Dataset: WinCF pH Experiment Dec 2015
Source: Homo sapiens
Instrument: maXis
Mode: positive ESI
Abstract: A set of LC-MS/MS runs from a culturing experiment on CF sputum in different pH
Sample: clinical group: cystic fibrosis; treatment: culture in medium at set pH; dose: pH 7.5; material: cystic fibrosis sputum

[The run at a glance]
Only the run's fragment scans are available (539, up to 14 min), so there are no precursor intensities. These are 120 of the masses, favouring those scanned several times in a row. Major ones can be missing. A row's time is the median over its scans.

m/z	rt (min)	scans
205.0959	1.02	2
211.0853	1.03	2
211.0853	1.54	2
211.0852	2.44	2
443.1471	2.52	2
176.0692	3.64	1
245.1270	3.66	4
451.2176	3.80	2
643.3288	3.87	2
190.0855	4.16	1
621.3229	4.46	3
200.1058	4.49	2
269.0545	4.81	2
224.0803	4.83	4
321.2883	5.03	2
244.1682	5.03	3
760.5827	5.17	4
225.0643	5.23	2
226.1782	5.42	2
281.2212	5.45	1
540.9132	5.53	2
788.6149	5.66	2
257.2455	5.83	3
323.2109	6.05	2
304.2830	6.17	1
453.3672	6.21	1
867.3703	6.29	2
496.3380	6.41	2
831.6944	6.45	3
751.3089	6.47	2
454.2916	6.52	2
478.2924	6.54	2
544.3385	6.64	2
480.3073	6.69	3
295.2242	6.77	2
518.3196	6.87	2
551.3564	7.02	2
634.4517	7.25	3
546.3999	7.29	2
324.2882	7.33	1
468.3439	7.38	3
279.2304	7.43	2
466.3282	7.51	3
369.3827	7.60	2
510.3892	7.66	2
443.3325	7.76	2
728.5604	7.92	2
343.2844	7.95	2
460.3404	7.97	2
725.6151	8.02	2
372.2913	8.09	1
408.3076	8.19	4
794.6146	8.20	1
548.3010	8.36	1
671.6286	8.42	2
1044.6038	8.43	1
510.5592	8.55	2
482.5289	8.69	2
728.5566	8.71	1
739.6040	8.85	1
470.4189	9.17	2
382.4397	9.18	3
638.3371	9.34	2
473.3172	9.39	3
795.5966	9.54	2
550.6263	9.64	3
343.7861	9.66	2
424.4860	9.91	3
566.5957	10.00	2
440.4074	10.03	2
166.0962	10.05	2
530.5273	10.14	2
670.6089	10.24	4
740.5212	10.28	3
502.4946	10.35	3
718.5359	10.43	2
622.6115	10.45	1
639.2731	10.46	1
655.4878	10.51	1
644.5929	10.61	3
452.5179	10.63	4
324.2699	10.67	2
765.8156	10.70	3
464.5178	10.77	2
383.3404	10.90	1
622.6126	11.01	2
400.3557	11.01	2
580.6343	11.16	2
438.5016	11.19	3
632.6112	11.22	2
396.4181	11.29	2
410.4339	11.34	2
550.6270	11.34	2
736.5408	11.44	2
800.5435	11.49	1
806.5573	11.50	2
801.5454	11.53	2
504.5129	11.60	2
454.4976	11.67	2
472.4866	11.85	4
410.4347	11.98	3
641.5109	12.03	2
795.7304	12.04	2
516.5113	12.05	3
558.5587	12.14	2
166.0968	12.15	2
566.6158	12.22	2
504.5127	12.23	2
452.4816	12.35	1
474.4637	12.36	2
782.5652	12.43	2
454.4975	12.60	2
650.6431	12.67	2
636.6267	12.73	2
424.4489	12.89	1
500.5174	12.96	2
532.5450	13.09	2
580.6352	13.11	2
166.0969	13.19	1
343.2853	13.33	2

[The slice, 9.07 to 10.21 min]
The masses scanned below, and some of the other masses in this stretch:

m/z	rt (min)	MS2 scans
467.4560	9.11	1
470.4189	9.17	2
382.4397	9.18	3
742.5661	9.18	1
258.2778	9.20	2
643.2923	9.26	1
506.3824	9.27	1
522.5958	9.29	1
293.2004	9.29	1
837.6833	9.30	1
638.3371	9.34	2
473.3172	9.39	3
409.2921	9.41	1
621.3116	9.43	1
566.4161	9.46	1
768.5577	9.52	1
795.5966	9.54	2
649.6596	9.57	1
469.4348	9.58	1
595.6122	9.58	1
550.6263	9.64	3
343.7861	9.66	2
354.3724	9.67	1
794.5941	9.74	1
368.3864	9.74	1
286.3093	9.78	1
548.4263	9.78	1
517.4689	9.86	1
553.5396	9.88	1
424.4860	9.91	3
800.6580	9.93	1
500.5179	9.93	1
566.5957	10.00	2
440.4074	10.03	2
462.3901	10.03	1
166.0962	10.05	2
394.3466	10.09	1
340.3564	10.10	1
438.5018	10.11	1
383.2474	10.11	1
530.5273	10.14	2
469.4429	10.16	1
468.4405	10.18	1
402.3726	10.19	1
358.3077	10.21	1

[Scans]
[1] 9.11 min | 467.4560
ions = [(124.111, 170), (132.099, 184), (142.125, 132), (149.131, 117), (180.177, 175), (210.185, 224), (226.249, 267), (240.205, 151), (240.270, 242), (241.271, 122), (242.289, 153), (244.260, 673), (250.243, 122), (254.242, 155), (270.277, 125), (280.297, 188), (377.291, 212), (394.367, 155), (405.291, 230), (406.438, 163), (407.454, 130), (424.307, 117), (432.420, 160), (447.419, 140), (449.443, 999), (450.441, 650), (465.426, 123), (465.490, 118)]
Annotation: Mass differences fit H2O + NH3 to 432.420. Fragments with one fitting formula: 149.131 C11H17+, 124.111 C8H14N+. No formula scored well. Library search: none.

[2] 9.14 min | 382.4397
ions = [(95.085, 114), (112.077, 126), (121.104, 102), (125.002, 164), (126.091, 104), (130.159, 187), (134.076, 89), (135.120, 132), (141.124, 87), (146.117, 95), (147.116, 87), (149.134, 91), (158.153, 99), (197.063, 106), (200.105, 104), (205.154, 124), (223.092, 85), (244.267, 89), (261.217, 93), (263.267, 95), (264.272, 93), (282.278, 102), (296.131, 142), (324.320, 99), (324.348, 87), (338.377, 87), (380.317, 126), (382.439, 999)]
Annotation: Fragments with one fitting formula: 147.116 C11H15+, 130.159 C8H20N+, 126.091 C7H12NO+, 95.085 C7H11+. No formula scored well. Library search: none.

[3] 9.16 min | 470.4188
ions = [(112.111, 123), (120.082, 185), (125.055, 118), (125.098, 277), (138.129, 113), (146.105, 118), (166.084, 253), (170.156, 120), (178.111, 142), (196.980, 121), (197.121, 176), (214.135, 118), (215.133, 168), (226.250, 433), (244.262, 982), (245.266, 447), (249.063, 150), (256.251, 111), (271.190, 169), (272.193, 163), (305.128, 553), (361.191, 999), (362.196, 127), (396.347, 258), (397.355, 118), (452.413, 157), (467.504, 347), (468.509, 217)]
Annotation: Best ion formula, uncertain: C28H56NO4+. Much of the strong signal is not assigned to this ion.

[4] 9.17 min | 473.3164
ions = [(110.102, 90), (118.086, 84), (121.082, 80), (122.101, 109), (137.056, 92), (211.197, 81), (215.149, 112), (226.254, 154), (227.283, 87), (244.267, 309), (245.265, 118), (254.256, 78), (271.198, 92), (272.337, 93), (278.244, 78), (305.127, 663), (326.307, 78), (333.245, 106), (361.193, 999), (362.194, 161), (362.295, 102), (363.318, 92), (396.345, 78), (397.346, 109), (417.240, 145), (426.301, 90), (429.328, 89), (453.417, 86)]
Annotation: Best ion formula, uncertain: C29H46O3P+. A better scan would help confirm this. Much of the strong signal is not assigned to this ion.

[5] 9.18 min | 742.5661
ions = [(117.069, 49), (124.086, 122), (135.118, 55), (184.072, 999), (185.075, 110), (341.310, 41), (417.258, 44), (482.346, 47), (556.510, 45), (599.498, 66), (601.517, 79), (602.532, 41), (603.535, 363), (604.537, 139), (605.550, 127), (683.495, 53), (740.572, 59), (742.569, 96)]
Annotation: A weak lead: PC O-34:3, C42H80NO7P, [M+H]+.
Peak assignments: 742.569 C42H81NO7P+ precursor; 683.495 C39H72O7P+; 605.550 C39H73O4+; 603.535 C39H71O4+; 601.517 C39H69O4+; 599.498 C39H67O4+; 184.072 C5H15NO4P+; 117.069 C9H9+

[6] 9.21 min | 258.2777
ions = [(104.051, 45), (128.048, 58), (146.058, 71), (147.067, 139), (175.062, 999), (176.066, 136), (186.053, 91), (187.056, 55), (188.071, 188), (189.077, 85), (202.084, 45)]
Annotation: Best ion formula, uncertain: C16H36NO+. Much of the strong signal is not assigned to this ion.

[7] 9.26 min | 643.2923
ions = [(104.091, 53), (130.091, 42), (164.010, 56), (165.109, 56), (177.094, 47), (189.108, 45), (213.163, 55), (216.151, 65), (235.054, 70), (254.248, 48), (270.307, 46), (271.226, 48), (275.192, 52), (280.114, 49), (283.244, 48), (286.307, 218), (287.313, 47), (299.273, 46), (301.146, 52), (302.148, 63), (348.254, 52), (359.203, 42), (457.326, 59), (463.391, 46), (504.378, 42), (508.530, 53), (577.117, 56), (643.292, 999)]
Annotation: Best ion formula, uncertain: C33H50NaO7P2+. This ion alone may not settle the call.

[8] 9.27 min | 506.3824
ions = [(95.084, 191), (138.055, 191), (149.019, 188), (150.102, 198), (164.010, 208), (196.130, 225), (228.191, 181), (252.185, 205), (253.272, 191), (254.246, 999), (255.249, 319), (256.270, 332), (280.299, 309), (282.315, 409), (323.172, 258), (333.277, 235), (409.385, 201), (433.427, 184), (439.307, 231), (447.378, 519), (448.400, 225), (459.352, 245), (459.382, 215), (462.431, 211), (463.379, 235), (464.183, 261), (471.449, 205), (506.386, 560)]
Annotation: Best ion formula, uncertain: C30H52NO5+.

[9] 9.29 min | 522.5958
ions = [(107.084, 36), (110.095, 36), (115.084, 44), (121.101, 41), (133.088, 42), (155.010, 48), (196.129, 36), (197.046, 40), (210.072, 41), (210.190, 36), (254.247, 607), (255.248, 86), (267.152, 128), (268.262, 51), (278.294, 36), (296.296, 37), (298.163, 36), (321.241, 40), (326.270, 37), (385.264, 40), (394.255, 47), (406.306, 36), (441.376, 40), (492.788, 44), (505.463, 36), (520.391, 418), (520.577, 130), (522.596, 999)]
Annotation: Best ion formula, uncertain: C36H76N+. A better scan would help confirm this.

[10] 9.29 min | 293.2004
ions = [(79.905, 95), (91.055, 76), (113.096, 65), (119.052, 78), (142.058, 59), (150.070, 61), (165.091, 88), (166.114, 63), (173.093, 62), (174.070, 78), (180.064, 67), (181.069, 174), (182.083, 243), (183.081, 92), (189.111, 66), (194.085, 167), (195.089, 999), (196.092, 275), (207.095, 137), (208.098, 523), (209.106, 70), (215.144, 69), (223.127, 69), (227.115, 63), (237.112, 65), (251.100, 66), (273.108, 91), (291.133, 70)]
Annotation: C20H25N2+; most likely C20H24N2 as [M+H]+. No structure assigned. Much of the strong signal is not assigned to this ion.

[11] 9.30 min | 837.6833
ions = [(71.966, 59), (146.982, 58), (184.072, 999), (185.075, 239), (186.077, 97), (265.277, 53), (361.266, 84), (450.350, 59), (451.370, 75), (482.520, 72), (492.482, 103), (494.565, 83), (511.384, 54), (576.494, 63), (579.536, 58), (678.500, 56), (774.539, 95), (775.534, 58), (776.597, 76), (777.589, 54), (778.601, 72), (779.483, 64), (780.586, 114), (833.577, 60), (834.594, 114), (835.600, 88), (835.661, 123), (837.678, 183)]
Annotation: A weak lead: SM 44:4;O2, C49H93N2O6P, [M+H]+. A better scan would help confirm this.
Peak assignments: 837.678 C49H94N2O6P+ precursor; 511.384 C25H56N2O6P+; 494.565 C34H72N+; 184.072 C5H15NO4P+

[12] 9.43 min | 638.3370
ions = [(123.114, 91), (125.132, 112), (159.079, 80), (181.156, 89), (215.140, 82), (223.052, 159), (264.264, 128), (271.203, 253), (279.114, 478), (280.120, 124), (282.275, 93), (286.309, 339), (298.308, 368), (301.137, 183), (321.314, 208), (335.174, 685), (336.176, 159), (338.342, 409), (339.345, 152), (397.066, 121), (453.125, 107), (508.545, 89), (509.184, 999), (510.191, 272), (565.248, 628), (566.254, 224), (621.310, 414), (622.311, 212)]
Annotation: Best ion formula, uncertain: C33H54NO7P2+.
Peak assignments: 621.310 C33H51O7P2+; 565.248 C29H43O7P2+; 510.191 C25H36O7P2+•; 509.184 C25H35O7P2+; 338.342 C22H44NO+; 321.314 C22H41O+; 298.308 C19H40NO+; 286.309 C18H40NO+; 280.120 C11H24NO3P2+; 271.203 C19H27O+; 159.079 C11H11O+; 125.132 C9H17+

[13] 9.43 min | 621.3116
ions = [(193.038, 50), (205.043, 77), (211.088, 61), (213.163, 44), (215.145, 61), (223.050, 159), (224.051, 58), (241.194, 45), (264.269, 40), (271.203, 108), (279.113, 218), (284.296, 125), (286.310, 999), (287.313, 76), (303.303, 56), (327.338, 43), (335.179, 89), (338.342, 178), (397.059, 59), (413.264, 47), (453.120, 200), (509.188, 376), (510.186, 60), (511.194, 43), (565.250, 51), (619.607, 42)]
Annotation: Best ion formula, uncertain: C33H51O7P2+. A better scan would help confirm this. Much of the strong signal is not assigned to this ion.

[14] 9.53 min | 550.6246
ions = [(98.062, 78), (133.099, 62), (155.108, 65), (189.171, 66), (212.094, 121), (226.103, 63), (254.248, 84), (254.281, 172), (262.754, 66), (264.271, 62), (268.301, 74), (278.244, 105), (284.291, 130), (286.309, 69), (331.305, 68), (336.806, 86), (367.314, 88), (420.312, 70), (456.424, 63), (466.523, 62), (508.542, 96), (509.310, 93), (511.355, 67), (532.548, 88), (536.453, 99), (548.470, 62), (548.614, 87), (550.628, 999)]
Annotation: Best ion formula, uncertain: C38H80N+.

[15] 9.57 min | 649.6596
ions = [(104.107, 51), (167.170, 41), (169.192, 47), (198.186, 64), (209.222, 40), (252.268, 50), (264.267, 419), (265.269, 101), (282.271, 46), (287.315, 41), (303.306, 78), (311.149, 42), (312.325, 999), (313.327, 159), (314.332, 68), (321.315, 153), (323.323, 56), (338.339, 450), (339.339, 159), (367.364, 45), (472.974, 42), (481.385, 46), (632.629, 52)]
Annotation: Fragments with one fitting formula: 104.107 C5H14NO+. Ranked ion formulas (unconfirmed): C42H85N2O2+, score 0.23. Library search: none.

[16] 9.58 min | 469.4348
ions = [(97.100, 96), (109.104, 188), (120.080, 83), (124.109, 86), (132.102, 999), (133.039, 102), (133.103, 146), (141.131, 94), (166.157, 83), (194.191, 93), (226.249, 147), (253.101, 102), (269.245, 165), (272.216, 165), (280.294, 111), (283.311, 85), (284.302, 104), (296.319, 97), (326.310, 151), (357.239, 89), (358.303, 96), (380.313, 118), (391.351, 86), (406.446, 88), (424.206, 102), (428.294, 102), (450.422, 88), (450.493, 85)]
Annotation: Fragments with one fitting formula: 132.102 C6H14NO2+, 120.080 C8H10N+, 97.100 C7H13+. Ranked ion formulas (unconfirmed): C28H57N2O3+, score 0.17. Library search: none.

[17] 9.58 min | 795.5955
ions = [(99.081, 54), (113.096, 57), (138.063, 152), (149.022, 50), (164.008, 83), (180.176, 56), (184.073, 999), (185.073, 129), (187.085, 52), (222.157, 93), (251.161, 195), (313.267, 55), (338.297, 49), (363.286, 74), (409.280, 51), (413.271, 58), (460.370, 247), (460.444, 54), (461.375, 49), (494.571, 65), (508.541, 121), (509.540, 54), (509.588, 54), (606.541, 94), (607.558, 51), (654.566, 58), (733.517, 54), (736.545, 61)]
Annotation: A weak lead: SM 40:5;O3, C45H83N2O7P, [M+H]+.
Peak assignments: 606.541 C38H72NO4+; 509.540 C33H69N2O+; 508.541 C34H70NO+; 409.280 C19H42N2O5P+; 187.085 C11H11N2O+; 184.073 C5H15NO4P+; 149.022 C8H5O3+; 113.096 C7H13O+; 99.081 C6H11O+

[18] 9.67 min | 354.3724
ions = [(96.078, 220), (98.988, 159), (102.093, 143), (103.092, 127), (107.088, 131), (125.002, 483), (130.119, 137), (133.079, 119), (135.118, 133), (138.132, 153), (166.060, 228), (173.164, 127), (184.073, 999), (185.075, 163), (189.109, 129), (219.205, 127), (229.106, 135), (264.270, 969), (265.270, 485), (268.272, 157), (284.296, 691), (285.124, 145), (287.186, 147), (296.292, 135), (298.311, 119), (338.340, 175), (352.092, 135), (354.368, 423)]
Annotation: Mass differences fit C4H8 to 298.311. No formula scored well. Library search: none.

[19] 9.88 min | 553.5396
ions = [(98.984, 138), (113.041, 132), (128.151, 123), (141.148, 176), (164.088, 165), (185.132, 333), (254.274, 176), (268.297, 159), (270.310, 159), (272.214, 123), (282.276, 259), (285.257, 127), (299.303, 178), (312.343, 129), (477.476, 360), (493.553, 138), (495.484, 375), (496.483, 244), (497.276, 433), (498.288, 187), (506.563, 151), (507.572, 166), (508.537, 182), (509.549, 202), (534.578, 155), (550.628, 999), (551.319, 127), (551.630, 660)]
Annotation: Mass differences fit CO2 to 509.549. No formula scored well. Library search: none.

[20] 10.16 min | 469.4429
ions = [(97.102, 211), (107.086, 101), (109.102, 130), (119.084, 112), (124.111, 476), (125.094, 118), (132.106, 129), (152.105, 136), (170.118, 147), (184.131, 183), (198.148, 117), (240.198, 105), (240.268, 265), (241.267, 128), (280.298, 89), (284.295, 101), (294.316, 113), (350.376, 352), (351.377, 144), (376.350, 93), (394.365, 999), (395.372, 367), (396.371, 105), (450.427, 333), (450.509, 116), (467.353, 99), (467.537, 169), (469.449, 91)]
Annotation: Fragments with one fitting formula: 124.111 C8H14N+, 109.102 C8H13+, 107.086 C8H11+, 97.102 C7H13+. No formula scored well. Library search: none.

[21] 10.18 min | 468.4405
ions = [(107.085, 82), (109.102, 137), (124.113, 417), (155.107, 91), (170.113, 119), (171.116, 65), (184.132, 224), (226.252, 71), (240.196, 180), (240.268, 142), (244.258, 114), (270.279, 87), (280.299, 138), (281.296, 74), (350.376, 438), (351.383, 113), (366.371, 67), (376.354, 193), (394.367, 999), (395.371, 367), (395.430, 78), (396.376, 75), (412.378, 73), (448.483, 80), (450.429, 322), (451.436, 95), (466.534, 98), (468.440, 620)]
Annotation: Best ion formula, uncertain: C29H58NO3+.
Peak assignments: 468.440 C29H58NO3+ precursor; 450.429 C29H56NO2+; 412.378 C25H50NO3+; 394.367 C25H48NO2+; 366.371 C24H48NO+; 350.376 C24H48N+; 280.299 C19H38N+; 270.279 C17H36NO+; 240.268 C16H34N+; 240.196 C14H26NO2+; 226.252 C15H32N+; 184.132 C10H18NO2+; 171.116 C13H15+; 155.107 C9H15O2+; 124.113 C8H14N+; 107.085 C8H11+

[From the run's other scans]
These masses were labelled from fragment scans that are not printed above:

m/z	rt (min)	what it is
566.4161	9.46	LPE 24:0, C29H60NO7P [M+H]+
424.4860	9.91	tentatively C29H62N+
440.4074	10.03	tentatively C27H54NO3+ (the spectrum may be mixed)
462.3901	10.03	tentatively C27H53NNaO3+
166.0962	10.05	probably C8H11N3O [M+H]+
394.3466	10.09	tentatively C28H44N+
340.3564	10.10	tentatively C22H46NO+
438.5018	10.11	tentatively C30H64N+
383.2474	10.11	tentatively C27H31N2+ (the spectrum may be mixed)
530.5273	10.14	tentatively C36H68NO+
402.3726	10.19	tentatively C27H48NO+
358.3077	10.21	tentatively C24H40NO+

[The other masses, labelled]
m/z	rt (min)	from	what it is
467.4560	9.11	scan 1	unknown
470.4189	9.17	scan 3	tentatively C28H56NO4+ (the spectrum may be mixed)
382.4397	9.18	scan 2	unknown
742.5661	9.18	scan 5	tentatively PC O-34:3, C42H80NO7P [M+H]+
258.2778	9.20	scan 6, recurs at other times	tentatively C16H36NO+ (the spectrum may be mixed) (perhaps background, or a peak's tail)
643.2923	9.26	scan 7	tentatively C33H50NaO7P2+
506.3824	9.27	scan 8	tentatively C30H52NO5+
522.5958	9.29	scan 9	tentatively C36H76N+
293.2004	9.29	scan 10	probably C20H24N2 [M+H]+ (the spectrum may be mixed)
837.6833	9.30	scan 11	tentatively SM 44:4;O2, C49H93N2O6P [M+H]+
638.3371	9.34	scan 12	tentatively C33H54NO7P2+
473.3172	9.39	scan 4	tentatively C29H46O3P+ (the spectrum may be mixed)
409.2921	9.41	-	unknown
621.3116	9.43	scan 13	tentatively C33H51O7P2+ (the spectrum may be mixed)
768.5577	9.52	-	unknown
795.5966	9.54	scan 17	tentatively SM 40:5;O3, C45H83N2O7P [M+H]+
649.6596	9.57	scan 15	unknown
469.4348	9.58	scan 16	unknown
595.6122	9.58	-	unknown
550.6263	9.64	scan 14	tentatively C38H80N+
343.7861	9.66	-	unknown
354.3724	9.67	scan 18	unknown
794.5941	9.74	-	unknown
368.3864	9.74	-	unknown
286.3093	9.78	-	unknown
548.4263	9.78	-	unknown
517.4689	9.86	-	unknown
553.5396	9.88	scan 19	unknown
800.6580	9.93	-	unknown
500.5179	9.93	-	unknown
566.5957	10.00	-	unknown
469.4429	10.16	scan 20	unknown
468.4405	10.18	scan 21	tentatively C29H58NO3+